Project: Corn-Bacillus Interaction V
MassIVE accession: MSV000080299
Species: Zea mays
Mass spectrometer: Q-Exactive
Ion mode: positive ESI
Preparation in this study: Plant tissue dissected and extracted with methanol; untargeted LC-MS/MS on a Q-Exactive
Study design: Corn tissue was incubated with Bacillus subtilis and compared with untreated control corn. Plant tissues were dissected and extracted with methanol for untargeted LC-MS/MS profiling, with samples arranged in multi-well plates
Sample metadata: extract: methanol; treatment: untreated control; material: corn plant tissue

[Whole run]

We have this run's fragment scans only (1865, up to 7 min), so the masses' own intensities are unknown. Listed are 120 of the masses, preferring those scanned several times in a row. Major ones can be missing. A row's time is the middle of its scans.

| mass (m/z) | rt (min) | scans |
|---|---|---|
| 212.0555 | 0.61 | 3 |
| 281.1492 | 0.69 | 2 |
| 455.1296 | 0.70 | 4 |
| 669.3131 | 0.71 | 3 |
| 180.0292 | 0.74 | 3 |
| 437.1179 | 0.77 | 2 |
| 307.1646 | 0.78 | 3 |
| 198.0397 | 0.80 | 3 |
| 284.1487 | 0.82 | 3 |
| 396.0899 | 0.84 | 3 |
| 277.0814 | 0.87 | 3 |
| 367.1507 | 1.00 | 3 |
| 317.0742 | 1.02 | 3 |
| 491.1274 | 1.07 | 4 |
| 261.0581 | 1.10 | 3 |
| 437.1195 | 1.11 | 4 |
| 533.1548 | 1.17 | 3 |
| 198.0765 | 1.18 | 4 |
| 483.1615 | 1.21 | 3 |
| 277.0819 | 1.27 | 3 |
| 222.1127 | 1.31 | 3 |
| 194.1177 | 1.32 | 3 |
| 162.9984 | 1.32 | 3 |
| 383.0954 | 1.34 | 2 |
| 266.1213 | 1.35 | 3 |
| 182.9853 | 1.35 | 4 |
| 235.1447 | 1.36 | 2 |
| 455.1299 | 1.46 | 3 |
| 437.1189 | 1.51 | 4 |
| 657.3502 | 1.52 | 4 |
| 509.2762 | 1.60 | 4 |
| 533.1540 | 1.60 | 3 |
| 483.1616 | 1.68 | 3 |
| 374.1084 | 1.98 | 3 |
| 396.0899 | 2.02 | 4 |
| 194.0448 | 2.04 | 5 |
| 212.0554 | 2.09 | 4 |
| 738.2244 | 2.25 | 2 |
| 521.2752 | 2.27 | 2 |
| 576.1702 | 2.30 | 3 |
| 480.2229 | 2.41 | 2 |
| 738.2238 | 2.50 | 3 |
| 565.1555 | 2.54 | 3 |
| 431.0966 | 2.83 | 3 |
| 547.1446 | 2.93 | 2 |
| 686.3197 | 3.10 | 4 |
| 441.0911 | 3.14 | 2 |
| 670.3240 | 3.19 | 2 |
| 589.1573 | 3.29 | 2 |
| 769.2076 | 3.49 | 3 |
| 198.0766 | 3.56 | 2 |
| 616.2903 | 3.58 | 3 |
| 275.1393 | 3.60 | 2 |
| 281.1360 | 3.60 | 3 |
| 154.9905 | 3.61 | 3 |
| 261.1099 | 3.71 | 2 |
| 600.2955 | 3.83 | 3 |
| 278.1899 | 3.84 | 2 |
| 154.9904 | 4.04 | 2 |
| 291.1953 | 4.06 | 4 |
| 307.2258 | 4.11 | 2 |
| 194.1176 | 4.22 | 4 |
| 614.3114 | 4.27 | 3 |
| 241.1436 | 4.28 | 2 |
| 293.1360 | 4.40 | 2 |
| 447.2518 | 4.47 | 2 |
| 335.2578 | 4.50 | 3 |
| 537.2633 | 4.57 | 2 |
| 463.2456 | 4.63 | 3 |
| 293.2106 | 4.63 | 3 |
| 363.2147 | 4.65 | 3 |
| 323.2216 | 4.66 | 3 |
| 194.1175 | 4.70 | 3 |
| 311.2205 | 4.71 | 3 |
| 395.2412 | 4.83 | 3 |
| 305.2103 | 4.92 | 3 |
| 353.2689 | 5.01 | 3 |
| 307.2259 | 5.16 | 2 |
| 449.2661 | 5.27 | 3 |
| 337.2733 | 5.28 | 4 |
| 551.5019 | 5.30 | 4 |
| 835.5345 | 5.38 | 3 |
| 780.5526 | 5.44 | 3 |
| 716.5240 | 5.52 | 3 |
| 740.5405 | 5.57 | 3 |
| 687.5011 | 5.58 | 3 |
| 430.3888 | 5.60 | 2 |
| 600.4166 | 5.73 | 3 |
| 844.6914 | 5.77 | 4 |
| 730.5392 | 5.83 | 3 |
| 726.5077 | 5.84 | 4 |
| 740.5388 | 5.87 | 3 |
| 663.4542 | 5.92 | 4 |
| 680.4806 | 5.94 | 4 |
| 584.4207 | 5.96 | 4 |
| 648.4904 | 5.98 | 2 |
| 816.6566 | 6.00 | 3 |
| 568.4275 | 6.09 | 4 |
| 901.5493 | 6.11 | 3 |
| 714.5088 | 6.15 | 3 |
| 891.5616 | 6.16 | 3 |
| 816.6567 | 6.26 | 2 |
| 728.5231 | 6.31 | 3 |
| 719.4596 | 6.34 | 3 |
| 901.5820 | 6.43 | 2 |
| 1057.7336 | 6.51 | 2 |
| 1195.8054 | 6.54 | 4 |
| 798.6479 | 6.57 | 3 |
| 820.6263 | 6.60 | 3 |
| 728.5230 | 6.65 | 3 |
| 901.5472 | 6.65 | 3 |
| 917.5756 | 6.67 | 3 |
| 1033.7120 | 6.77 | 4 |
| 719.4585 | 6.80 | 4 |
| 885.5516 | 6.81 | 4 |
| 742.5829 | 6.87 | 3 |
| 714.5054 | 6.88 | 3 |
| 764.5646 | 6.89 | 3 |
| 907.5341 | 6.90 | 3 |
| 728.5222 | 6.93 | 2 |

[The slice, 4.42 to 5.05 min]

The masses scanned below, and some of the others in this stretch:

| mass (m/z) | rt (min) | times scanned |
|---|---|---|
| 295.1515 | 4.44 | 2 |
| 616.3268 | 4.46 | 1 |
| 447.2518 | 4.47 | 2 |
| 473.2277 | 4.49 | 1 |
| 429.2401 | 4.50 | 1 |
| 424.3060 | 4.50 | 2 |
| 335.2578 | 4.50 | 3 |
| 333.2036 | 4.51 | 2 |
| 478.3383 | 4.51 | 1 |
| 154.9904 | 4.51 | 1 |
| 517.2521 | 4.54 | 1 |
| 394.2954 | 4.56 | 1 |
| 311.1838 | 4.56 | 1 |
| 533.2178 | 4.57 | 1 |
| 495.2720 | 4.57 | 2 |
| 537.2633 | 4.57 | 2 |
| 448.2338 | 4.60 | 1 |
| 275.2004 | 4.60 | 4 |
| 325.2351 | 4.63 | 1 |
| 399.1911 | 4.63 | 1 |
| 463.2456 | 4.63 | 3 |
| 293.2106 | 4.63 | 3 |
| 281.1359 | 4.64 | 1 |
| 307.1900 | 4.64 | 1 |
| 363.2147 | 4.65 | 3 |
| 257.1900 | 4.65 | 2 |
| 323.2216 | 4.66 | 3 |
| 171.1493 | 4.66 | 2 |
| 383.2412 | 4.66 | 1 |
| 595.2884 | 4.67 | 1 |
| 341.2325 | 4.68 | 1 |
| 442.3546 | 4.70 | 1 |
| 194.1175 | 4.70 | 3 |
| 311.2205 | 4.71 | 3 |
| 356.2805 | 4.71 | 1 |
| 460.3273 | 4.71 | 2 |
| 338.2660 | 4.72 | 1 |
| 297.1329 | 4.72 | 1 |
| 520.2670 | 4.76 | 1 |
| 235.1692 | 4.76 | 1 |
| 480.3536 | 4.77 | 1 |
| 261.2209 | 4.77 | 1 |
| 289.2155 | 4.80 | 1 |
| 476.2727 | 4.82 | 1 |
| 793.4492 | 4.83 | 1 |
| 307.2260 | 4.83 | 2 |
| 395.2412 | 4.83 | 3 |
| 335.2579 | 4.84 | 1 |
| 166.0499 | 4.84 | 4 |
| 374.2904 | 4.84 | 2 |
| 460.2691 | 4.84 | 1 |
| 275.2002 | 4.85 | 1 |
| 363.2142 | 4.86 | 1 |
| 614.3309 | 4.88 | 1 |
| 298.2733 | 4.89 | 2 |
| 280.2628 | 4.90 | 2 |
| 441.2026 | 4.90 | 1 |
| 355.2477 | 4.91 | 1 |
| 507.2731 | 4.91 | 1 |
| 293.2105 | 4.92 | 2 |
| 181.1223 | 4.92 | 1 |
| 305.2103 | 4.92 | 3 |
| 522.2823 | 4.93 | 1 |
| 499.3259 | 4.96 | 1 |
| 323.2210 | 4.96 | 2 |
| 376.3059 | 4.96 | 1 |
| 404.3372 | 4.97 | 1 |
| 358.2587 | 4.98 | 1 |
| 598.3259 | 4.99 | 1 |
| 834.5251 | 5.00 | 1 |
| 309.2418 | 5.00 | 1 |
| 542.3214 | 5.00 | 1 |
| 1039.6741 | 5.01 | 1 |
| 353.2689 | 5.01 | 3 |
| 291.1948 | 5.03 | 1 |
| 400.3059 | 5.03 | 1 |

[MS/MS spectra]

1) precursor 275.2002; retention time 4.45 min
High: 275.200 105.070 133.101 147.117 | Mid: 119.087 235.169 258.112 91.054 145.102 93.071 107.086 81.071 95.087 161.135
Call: Ion formula C18H27O2+; adduct and structure open. Class: Fatty Acyls.
Peak formulas, by exact mass: 275.200: precursor; 235.169: C15H23O2+ (loss of C3H4); 147.117: C11H15+; 145.102: C11H13+; 133.101: C10H13+; 107.086: C8H11+; 105.070: C8H9+; 95.087: C7H11+; 91.054: C7H7+; 81.071: C6H9+

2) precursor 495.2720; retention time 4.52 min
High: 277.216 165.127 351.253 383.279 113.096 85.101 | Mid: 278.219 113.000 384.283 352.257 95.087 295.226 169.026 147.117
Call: Small ions: 147.117 C11H15+, 85.101 C6H13+.

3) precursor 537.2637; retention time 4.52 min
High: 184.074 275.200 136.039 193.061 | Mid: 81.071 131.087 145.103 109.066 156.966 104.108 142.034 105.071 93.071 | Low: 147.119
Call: Small ions: 105.071 C8H9+, 93.071 C7H9+.

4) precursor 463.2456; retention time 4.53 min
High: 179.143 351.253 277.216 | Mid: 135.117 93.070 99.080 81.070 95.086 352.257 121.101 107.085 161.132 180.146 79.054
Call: Small ions: 161.132 C12H17+, 135.117 C10H15+, 121.101 C9H13+, 107.085 C8H11+, 95.086 C7H11+, 93.070 C7H9+, 81.070 C6H9+, 79.054 C6H7+.

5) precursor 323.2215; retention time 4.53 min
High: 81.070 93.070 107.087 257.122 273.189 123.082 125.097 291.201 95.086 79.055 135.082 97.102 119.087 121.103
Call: Ion formula C19H31O4+; adduct and structure open. A better scan would help confirm this.

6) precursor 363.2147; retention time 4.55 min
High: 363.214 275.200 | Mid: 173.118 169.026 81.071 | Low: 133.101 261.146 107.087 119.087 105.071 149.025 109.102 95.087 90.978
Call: Likely formula C19H32O5 ([M+Na]+, ion C19H32NaO5+). A better scan would help confirm this.
Peak formulas, by exact mass: 363.214: precursor; 275.200: C18H27O2+; 261.146: C14H22NaO3+; 173.118: C9H17O3+; 133.101: C10H13+; 95.087: C7H11+; 81.071: C6H9+

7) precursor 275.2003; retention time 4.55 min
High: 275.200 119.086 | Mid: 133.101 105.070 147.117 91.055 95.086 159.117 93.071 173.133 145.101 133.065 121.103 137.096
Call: Ion formula C18H27O2+; adduct and structure open. Class: Fatty Acyls. Possibly formed in the source.
Peak formulas, by exact mass: 275.200: precursor; 173.133: C13H17+; 159.117: C12H15+; 147.117: C11H15+; 145.101: C11H13+; 137.096: C9H13O+; 133.101: C10H13+; 133.065: C9H9O+; 119.086: C9H11+; 105.070: C8H9+; 95.086: C7H11+; 93.071: C7H9+; 91.055: C7H7+

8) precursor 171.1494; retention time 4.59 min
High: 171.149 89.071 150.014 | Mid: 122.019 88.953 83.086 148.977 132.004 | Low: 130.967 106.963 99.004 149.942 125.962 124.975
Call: Tentative composition C9H19N2O+. The call may need more than this one scan.

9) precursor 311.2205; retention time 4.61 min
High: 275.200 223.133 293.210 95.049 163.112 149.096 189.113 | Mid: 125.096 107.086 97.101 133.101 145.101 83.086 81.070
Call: Ion formula C18H31O4+; adduct and structure open. Class: Fatty Acyls.
Peak formulas, by exact mass: 293.210: C18H29O3+ (loss of H2O); 275.200: C18H27O2+ (loss of 2 H2O); 223.133: C13H19O3+ (loss of C5H12O); 189.113: C9H17O4+; 163.112: C11H15O+; 149.096: C10H13O+; 145.101: C11H13+; 133.101: C10H13+; 125.096: C8H13O+; 107.086: C8H11+; 97.101: C7H13+; 95.049: C6H7O+; 83.086: C6H11+; 81.070: C6H9+

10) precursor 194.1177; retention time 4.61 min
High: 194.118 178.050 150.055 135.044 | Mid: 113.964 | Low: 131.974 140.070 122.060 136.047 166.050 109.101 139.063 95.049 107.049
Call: Likely formula C11H15NO2 ([M+H]+, ion C11H16NO2+).
Peak formulas, by exact mass: 194.118: precursor; 150.055: C8H8NO2+ (loss of C3H8); 140.070: C7H10NO2+ (loss of C4H6); 135.044: C8H7O2+ (loss of C3H9N); 122.060: C7H8NO+ (loss of C4H8O); 109.101: C8H13+ (loss of C3H3NO2); 107.049: C7H7O+ (loss of C4H9NO); 95.049: C6H7O+ (loss of C5H9NO)

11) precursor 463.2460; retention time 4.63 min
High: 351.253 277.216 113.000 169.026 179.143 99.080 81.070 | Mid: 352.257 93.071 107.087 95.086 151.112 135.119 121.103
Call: Small ions: 95.086 C7H11+, 93.071 C7H9+, 81.070 C6H9+.

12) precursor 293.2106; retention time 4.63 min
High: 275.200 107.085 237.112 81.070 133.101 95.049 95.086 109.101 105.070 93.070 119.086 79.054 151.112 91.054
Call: Ion formula C18H29O3+; adduct and structure open. Class: Fatty Acyls.
Peak formulas, by exact mass: 275.200: C18H27O2+ (loss of H2O); 151.112: C10H15O+; 133.101: C10H13+; 119.086: C9H11+; 109.101: C8H13+; 107.085: C8H11+; 105.070: C8H9+; 95.086: C7H11+; 95.049: C6H7O+; 93.070: C7H9+; 91.054: C7H7+; 81.070: C6H9+; 79.054: C6H7+

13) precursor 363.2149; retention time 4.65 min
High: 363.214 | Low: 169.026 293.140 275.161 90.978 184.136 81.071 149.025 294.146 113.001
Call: Tentative composition C19H32NaO5+. A better scan would help confirm this.

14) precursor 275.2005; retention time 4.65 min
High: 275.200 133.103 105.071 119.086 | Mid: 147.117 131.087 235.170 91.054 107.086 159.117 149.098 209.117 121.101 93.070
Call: Ion formula C18H27O2+; adduct and structure open. Class: Fatty Acyls. Possibly formed in the source.
Peak formulas, by exact mass: 275.200: precursor; 235.170: C15H23O2+ (loss of C3H4); 159.117: C12H15+; 147.117: C11H15+; 121.101: C9H13+; 119.086: C9H11+; 107.086: C8H11+; 93.070: C7H9+; 91.054: C7H7+

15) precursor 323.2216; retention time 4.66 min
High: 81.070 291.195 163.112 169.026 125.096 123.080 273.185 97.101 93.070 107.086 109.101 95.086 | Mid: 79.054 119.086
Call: Ion formula C19H31O4+; adduct and structure open. Class: Fatty Acyls.
Peak formulas, by exact mass: 291.195: C18H27O3+ (loss of CH4O); 273.185: C18H25O2+; 163.112: C11H15O+; 125.096: C8H13O+; 123.080: C8H11O+; 119.086: C9H11+; 109.101: C8H13+; 107.086: C8H11+; 97.101: C7H13+; 95.086: C7H11+; 93.070: C7H9+; 81.070: C6H9+; 79.054: C6H7+

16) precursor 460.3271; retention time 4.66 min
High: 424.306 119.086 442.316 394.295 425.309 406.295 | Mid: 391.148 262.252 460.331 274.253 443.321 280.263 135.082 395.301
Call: Ion formula C24H46NO7+; adduct and structure open.
Peak formulas, by exact mass: 460.331: precursor; 442.316: C24H44NO6+ (loss of H2O); 424.306: C24H42NO5+ (loss of 2 H2O); 406.295: C24H40NO4+ (loss of 3 H2O); 394.295: C23H40NO4+; 280.263: C18H34NO+; 262.252: C18H32N+; 119.086: C9H11+

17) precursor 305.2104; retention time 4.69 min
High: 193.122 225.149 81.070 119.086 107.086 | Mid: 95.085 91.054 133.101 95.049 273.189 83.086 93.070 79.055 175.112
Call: Ion formula C19H29O3+; adduct and structure open.
Peak formulas, by exact mass: 225.149: C13H21O3+ (loss of C6H8); 193.122: C12H17O2+; 175.112: C12H15O+; 133.101: C10H13+; 119.086: C9H11+; 107.086: C8H11+; 95.085: C7H11+; 95.049: C6H7O+; 93.070: C7H9+; 91.054: C7H7+; 83.086: C6H11+; 81.070: C6H9+; 79.055: C6H7+

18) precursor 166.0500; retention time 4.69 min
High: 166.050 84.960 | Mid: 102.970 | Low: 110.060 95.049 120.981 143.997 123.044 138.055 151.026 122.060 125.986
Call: Probably not a sample metabolite as such: calcium adduct ion, CaC2H12N3O3+.

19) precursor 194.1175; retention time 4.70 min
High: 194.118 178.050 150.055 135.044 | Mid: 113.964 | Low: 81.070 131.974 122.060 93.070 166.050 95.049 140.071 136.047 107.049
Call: Ion formula C11H16NO2+; adduct and structure open.
Peak formulas, by exact mass: 194.118: precursor; 150.055: C8H8NO2+ (loss of C3H8); 140.071: C7H10NO2+ (loss of C4H6); 135.044: C8H7O2+ (loss of C3H9N); 122.060: C7H8NO+ (loss of C4H8O); 107.049: C7H7O+ (loss of C4H9NO); 95.049: C6H7O+ (loss of C5H9NO); 93.070: C7H9+; 81.070: C6H9+

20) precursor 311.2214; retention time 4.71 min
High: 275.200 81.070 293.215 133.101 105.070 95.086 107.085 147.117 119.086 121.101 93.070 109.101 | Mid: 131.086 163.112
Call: Ion formula C18H31O4+; adduct and structure open. Class: Fatty Acyls.
Peak formulas, by exact mass: 275.200: C18H27O2+ (loss of 2 H2O); 163.112: C11H15O+; 147.117: C11H15+; 133.101: C10H13+; 131.086: C10H11+; 121.101: C9H13+; 119.086: C9H11+; 109.101: C8H13+; 107.085: C8H11+; 105.070: C8H9+; 95.086: C7H11+; 93.070: C7H9+; 81.070: C6H9+

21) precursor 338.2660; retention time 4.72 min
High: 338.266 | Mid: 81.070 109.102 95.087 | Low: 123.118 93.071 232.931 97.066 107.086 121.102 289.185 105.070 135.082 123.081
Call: Ion formula C18H37NNaO3+; adduct and structure open. This ion alone may not settle the call.
Peak formulas, by exact mass: 338.266: precursor; 123.118: C9H15+; 123.081: C8H11O+; 121.102: C9H13+; 107.086: C8H11+; 105.070: C8H9+; 97.066: C6H9O+; 95.087: C7H11+; 93.071: C7H9+; 81.070: C6H9+

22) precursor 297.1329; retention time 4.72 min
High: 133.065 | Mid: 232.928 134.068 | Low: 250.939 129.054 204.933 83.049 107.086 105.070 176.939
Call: Likely formula C15H20O6 ([M+H]+, ion C15H21O6+).
Peak formulas, by exact mass: 133.065: C9H9O+

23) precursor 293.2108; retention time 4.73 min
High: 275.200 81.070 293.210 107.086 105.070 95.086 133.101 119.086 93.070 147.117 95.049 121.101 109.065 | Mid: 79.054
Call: Ion formula C18H29O3+; adduct and structure open. Class: Fatty Acyls.
Peak formulas, by exact mass: 293.210: precursor; 275.200: C18H27O2+ (loss of H2O); 147.117: C11H15+; 133.101: C10H13+; 121.101: C9H13+; 119.086: C9H11+; 109.065: C7H9O+; 107.086: C8H11+; 105.070: C8H9+; 95.086: C7H11+; 95.049: C6H7O+; 93.070: C7H9+; 81.070: C6H9+; 79.054: C6H7+

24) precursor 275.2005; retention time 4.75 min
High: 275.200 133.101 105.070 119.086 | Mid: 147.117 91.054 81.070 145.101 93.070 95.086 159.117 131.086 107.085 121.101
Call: Ion formula C18H27O2+; adduct and structure open. Class: Fatty Acyls.
Peak formulas, by exact mass: 275.200: precursor; 159.117: C12H15+; 147.117: C11H15+; 145.101: C11H13+; 133.101: C10H13+; 131.086: C10H11+; 121.101: C9H13+; 119.086: C9H11+; 107.085: C8H11+; 105.070: C8H9+; 95.086: C7H11+; 93.070: C7H9+; 91.054: C7H7+; 81.070: C6H9+

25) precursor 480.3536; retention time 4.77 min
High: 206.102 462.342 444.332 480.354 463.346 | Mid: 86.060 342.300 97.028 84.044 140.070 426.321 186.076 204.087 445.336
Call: Likely formula C24H49NO8 ([M+H]+, ion C24H50NO8+).
Peak formulas, by exact mass: 480.354: precursor; 462.342: C24H48NO7+ (loss of H2O); 444.332: C24H46NO6+ (loss of 2 H2O); 426.321: C24H44NO5+ (loss of 3 H2O); 342.300: C20H40NO3+; 206.102: C8H16NO5+; 204.087: C8H14NO5+; 186.076: C8H12NO4+; 140.070: C7H10NO2+; 97.028: C5H5O2+; 86.060: C4H8NO+; 84.044: C4H6NO+

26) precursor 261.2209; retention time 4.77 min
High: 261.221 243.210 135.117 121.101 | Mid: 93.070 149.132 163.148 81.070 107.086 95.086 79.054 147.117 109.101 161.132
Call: Ion formula C18H29O+; adduct and structure open. Class: Fatty Acyls.
Peak formulas, by exact mass: 261.221: precursor; 243.210: C18H27+ (loss of H2O); 163.148: C12H19+ (loss of C6H10O); 161.132: C12H17+; 149.132: C11H17+; 147.117: C11H15+; 135.117: C10H15+; 121.101: C9H13+; 109.101: C8H13+; 107.086: C8H11+; 95.086: C7H11+; 93.070: C7H9+; 81.070: C6H9+; 79.054: C6H7+

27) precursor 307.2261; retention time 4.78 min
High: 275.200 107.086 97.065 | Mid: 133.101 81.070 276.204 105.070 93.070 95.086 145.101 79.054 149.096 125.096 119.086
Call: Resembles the [M+H-2H2O]+ spectrum of FA 18:2;O3 (m/z 293.2111); the precursor differs by +CH2. Ion formula C19H31O3+. Probably one more CH2 (methylated form or homolog); the site is not known. The link is tentative.
Peak formulas, by exact mass: 275.200: C18H27O2+ (loss of CH4O); 149.096: C10H13O+; 145.101: C11H13+; 133.101: C10H13+; 125.096: C8H13O+; 119.086: C9H11+; 107.086: C8H11+; 105.070: C8H9+; 97.065: C6H9O+; 95.086: C7H11+; 93.070: C7H9+; 81.070: C6H9+; 79.054: C6H7+

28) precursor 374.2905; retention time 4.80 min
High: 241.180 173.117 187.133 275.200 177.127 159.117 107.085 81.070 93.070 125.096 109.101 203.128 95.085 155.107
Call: Likely formula C20H36O5 ([M+NH4]+, ion C20H40NO5+).
Peak formulas, by exact mass: 275.200: C18H27O2+; 241.180: C14H25O3+; 203.128: C10H19O4+; 187.133: C10H19O3+; 177.127: C12H17O+; 173.117: C9H17O3+; 159.117: C12H15+; 155.107: C9H15O2+; 125.096: C8H13O+; 109.101: C8H13+; 107.085: C8H11+; 95.085: C7H11+; 93.070: C7H9+; 81.070: C6H9+

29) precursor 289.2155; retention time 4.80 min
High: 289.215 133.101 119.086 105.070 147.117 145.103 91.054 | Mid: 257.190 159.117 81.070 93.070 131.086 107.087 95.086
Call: Ion formula C19H29O2+; adduct and structure open.
Peak formulas, by exact mass: 289.215: precursor; 257.190: C18H25O+ (loss of CH4O); 159.117: C12H15+; 147.117: C11H15+; 133.101: C10H13+; 131.086: C10H11+; 119.086: C9H11+; 105.070: C8H9+; 95.086: C7H11+; 93.070: C7H9+; 91.054: C7H7+; 81.070: C6H9+

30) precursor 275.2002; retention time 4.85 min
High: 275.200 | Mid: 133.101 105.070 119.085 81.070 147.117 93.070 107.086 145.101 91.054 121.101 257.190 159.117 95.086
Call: Ion formula C18H27O2+; adduct and structure open. Class: Fatty Acyls.
Peak formulas, by exact mass: 275.200: precursor; 257.190: C18H25O+ (loss of H2O); 159.117: C12H15+; 147.117: C11H15+; 145.101: C11H13+; 133.101: C10H13+; 121.101: C9H13+; 119.085: C9H11+; 107.086: C8H11+; 105.070: C8H9+; 95.086: C7H11+; 93.070: C7H9+; 91.054: C7H7+; 81.070: C6H9+

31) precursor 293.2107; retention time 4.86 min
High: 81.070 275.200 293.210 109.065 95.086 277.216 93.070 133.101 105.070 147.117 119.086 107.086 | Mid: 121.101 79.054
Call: Ion formula C18H29O3+; adduct and structure open.
Peak formulas, by exact mass: 293.210: precursor; 275.200: C18H27O2+ (loss of H2O); 147.117: C11H15+; 133.101: C10H13+; 121.101: C9H13+; 119.086: C9H11+; 109.065: C7H9O+; 107.086: C8H11+; 105.070: C8H9+; 95.086: C7H11+; 93.070: C7H9+; 81.070: C6H9+; 79.054: C6H7+

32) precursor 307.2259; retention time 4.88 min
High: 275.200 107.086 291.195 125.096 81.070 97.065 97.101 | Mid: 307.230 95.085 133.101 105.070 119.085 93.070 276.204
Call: Ion formula C19H31O3+; adduct and structure open.
Peak formulas, by exact mass: 307.230: precursor; 291.195: C18H27O3+ (loss of CH4); 275.200: C18H27O2+ (loss of CH4O); 133.101: C10H13+; 125.096: C8H13O+; 119.085: C9H11+; 107.086: C8H11+; 105.070: C8H9+; 97.101: C7H13+; 97.065: C6H9O+; 95.085: C7H11+; 93.070: C7H9+; 81.070: C6H9+

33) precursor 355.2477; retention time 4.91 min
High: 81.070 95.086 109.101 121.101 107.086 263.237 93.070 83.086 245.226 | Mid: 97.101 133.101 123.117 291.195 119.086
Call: Likely formula C20H34O5 ([M+H]+, ion C20H35O5+).
Peak formulas, by exact mass: 291.195: C18H27O3+; 263.237: C18H31O+ (loss of C2H4O4); 245.226: C18H29+; 133.101: C10H13+; 123.117: C9H15+; 121.101: C9H13+; 119.086: C9H11+; 109.101: C8H13+; 107.086: C8H11+; 97.101: C7H13+; 95.086: C7H11+; 93.070: C7H9+; 83.086: C6H11+; 81.070: C6H9+

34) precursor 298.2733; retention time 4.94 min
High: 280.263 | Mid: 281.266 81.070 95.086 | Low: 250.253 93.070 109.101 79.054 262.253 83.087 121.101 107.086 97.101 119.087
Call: Ion formula C18H36NO2+; adduct and structure open.
Peak formulas, by exact mass: 280.263: C18H34NO+ (loss of H2O); 262.253: C18H32N+ (loss of 2 H2O); 250.253: C17H32N+ (loss of CH4O2); 121.101: C9H13+; 109.101: C8H13+; 107.086: C8H11+; 97.101: C7H13+; 95.086: C7H11+; 93.070: C7H9+; 83.087: C6H11+; 81.070: C6H9+; 79.054: C6H7+

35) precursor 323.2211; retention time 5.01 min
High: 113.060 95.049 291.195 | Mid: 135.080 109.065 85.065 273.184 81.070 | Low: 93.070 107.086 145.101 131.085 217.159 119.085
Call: Ion formula C19H31O4+; adduct and structure open.
Peak formulas, by exact mass: 291.195: C18H27O3+ (loss of CH4O); 273.184: C18H25O2+; 217.159: C15H21O+; 145.101: C11H13+; 135.080: C9H11O+; 131.085: C10H11+; 119.085: C9H11+; 113.060: C6H9O2+; 109.065: C7H9O+; 107.086: C8H11+; 95.049: C6H7O+; 93.070: C7H9+; 85.065: C5H9O+; 81.070: C6H9+

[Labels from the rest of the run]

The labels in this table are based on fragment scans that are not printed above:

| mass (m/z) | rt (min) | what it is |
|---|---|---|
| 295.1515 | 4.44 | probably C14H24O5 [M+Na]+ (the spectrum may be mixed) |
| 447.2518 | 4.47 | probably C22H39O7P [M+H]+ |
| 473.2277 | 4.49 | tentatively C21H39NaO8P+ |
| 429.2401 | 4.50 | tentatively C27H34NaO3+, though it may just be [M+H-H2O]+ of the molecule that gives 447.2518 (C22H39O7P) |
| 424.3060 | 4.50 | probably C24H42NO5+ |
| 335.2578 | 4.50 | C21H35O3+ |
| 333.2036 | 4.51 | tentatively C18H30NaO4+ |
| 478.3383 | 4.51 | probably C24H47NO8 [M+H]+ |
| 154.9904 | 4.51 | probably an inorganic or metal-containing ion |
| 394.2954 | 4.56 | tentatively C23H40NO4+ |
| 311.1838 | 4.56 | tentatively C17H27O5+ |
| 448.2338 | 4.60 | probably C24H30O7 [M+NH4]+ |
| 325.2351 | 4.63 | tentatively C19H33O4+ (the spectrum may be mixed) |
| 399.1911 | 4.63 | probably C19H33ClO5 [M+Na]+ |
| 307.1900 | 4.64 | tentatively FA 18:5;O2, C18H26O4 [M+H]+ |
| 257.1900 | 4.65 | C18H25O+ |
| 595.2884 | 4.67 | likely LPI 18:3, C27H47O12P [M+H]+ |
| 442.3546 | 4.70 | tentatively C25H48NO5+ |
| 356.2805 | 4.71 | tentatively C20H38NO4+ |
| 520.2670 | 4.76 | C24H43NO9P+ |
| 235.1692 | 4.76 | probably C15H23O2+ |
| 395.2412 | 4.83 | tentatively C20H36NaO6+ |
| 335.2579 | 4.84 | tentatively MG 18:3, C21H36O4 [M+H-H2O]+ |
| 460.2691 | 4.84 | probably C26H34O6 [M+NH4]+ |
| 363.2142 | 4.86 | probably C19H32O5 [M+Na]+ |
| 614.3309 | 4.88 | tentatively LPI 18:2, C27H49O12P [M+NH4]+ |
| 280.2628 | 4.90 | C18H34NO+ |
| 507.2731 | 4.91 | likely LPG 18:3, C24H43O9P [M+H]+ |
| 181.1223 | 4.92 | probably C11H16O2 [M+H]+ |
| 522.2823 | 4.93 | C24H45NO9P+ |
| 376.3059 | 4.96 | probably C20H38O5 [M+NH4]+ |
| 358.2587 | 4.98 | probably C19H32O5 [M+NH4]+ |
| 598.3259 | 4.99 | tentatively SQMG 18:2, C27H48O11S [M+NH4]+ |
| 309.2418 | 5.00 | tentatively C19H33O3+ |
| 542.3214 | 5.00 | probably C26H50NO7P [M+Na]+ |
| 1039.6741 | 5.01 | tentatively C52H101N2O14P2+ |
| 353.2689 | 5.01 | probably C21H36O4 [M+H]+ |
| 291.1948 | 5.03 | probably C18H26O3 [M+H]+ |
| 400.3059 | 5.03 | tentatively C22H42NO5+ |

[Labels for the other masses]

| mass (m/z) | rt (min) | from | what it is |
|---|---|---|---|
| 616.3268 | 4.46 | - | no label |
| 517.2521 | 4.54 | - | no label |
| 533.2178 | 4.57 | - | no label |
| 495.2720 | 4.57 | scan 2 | no label |
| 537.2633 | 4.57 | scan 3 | no label |
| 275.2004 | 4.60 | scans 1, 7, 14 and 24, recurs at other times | C18H27O2+ (perhaps background, or a peak's tail) |
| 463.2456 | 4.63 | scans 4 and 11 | no label |
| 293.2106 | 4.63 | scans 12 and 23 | C18H29O3+ |
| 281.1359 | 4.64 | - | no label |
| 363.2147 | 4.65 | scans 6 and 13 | probably C19H32O5 [M+Na]+ |
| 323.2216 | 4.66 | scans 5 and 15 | probably C19H31O4+ |
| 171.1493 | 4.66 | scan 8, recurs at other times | tentatively C9H19N2O+ (perhaps background, or a peak's tail) |
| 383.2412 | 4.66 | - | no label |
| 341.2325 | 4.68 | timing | probably [M+H]+ of the molecule that gives 363.2147 (C19H32O5) |
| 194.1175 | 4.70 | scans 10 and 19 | probably C11H15NO2 [M+H]+ |
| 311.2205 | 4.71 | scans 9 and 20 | C18H31O4+ |
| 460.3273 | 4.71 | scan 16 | C24H46NO7+ |
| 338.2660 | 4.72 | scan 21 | probably C18H37NNaO3+ |
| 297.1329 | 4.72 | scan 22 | probably C15H20O6 [M+H]+ |
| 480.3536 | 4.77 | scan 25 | probably C24H49NO8 [M+H]+ |
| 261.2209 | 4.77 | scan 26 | C18H29O+ |
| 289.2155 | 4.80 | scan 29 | C19H29O2+ |
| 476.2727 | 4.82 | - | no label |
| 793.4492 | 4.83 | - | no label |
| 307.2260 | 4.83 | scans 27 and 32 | C19H31O3+ |
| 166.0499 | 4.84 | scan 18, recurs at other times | probably a calcium adduct ion (perhaps background, or a peak's tail) |
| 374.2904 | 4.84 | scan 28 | probably C20H36O5 [M+NH4]+ |
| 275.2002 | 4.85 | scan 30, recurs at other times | C18H27O2+ (perhaps background, or a peak's tail) |
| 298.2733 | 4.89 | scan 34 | C18H36NO2+ |
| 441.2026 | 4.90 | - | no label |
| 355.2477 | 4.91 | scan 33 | probably C20H34O5 [M+H]+ |
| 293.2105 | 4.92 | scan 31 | C18H29O3+ |
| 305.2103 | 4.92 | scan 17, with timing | probably [M+H-2H2O]+ of the molecule that gives 358.2587 (C19H32O5) |
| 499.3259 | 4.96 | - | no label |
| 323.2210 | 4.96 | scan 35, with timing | probably [M+H-H2O]+ of the molecule that gives 358.2587 (C19H32O5) |
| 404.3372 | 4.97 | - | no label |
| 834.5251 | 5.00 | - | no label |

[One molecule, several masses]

- At 4.65 min, 2 masses probably come from one molecule, C19H32O5: 363.2147 [M+Na]+ and 341.2325 [M+H]+.
- At 4.98 min, 3 masses probably come from one molecule, C19H32O5: 358.2587 [M+NH4]+, 323.2210 [M+H-H2O]+ and 305.2103 [M+H-2H2O]+.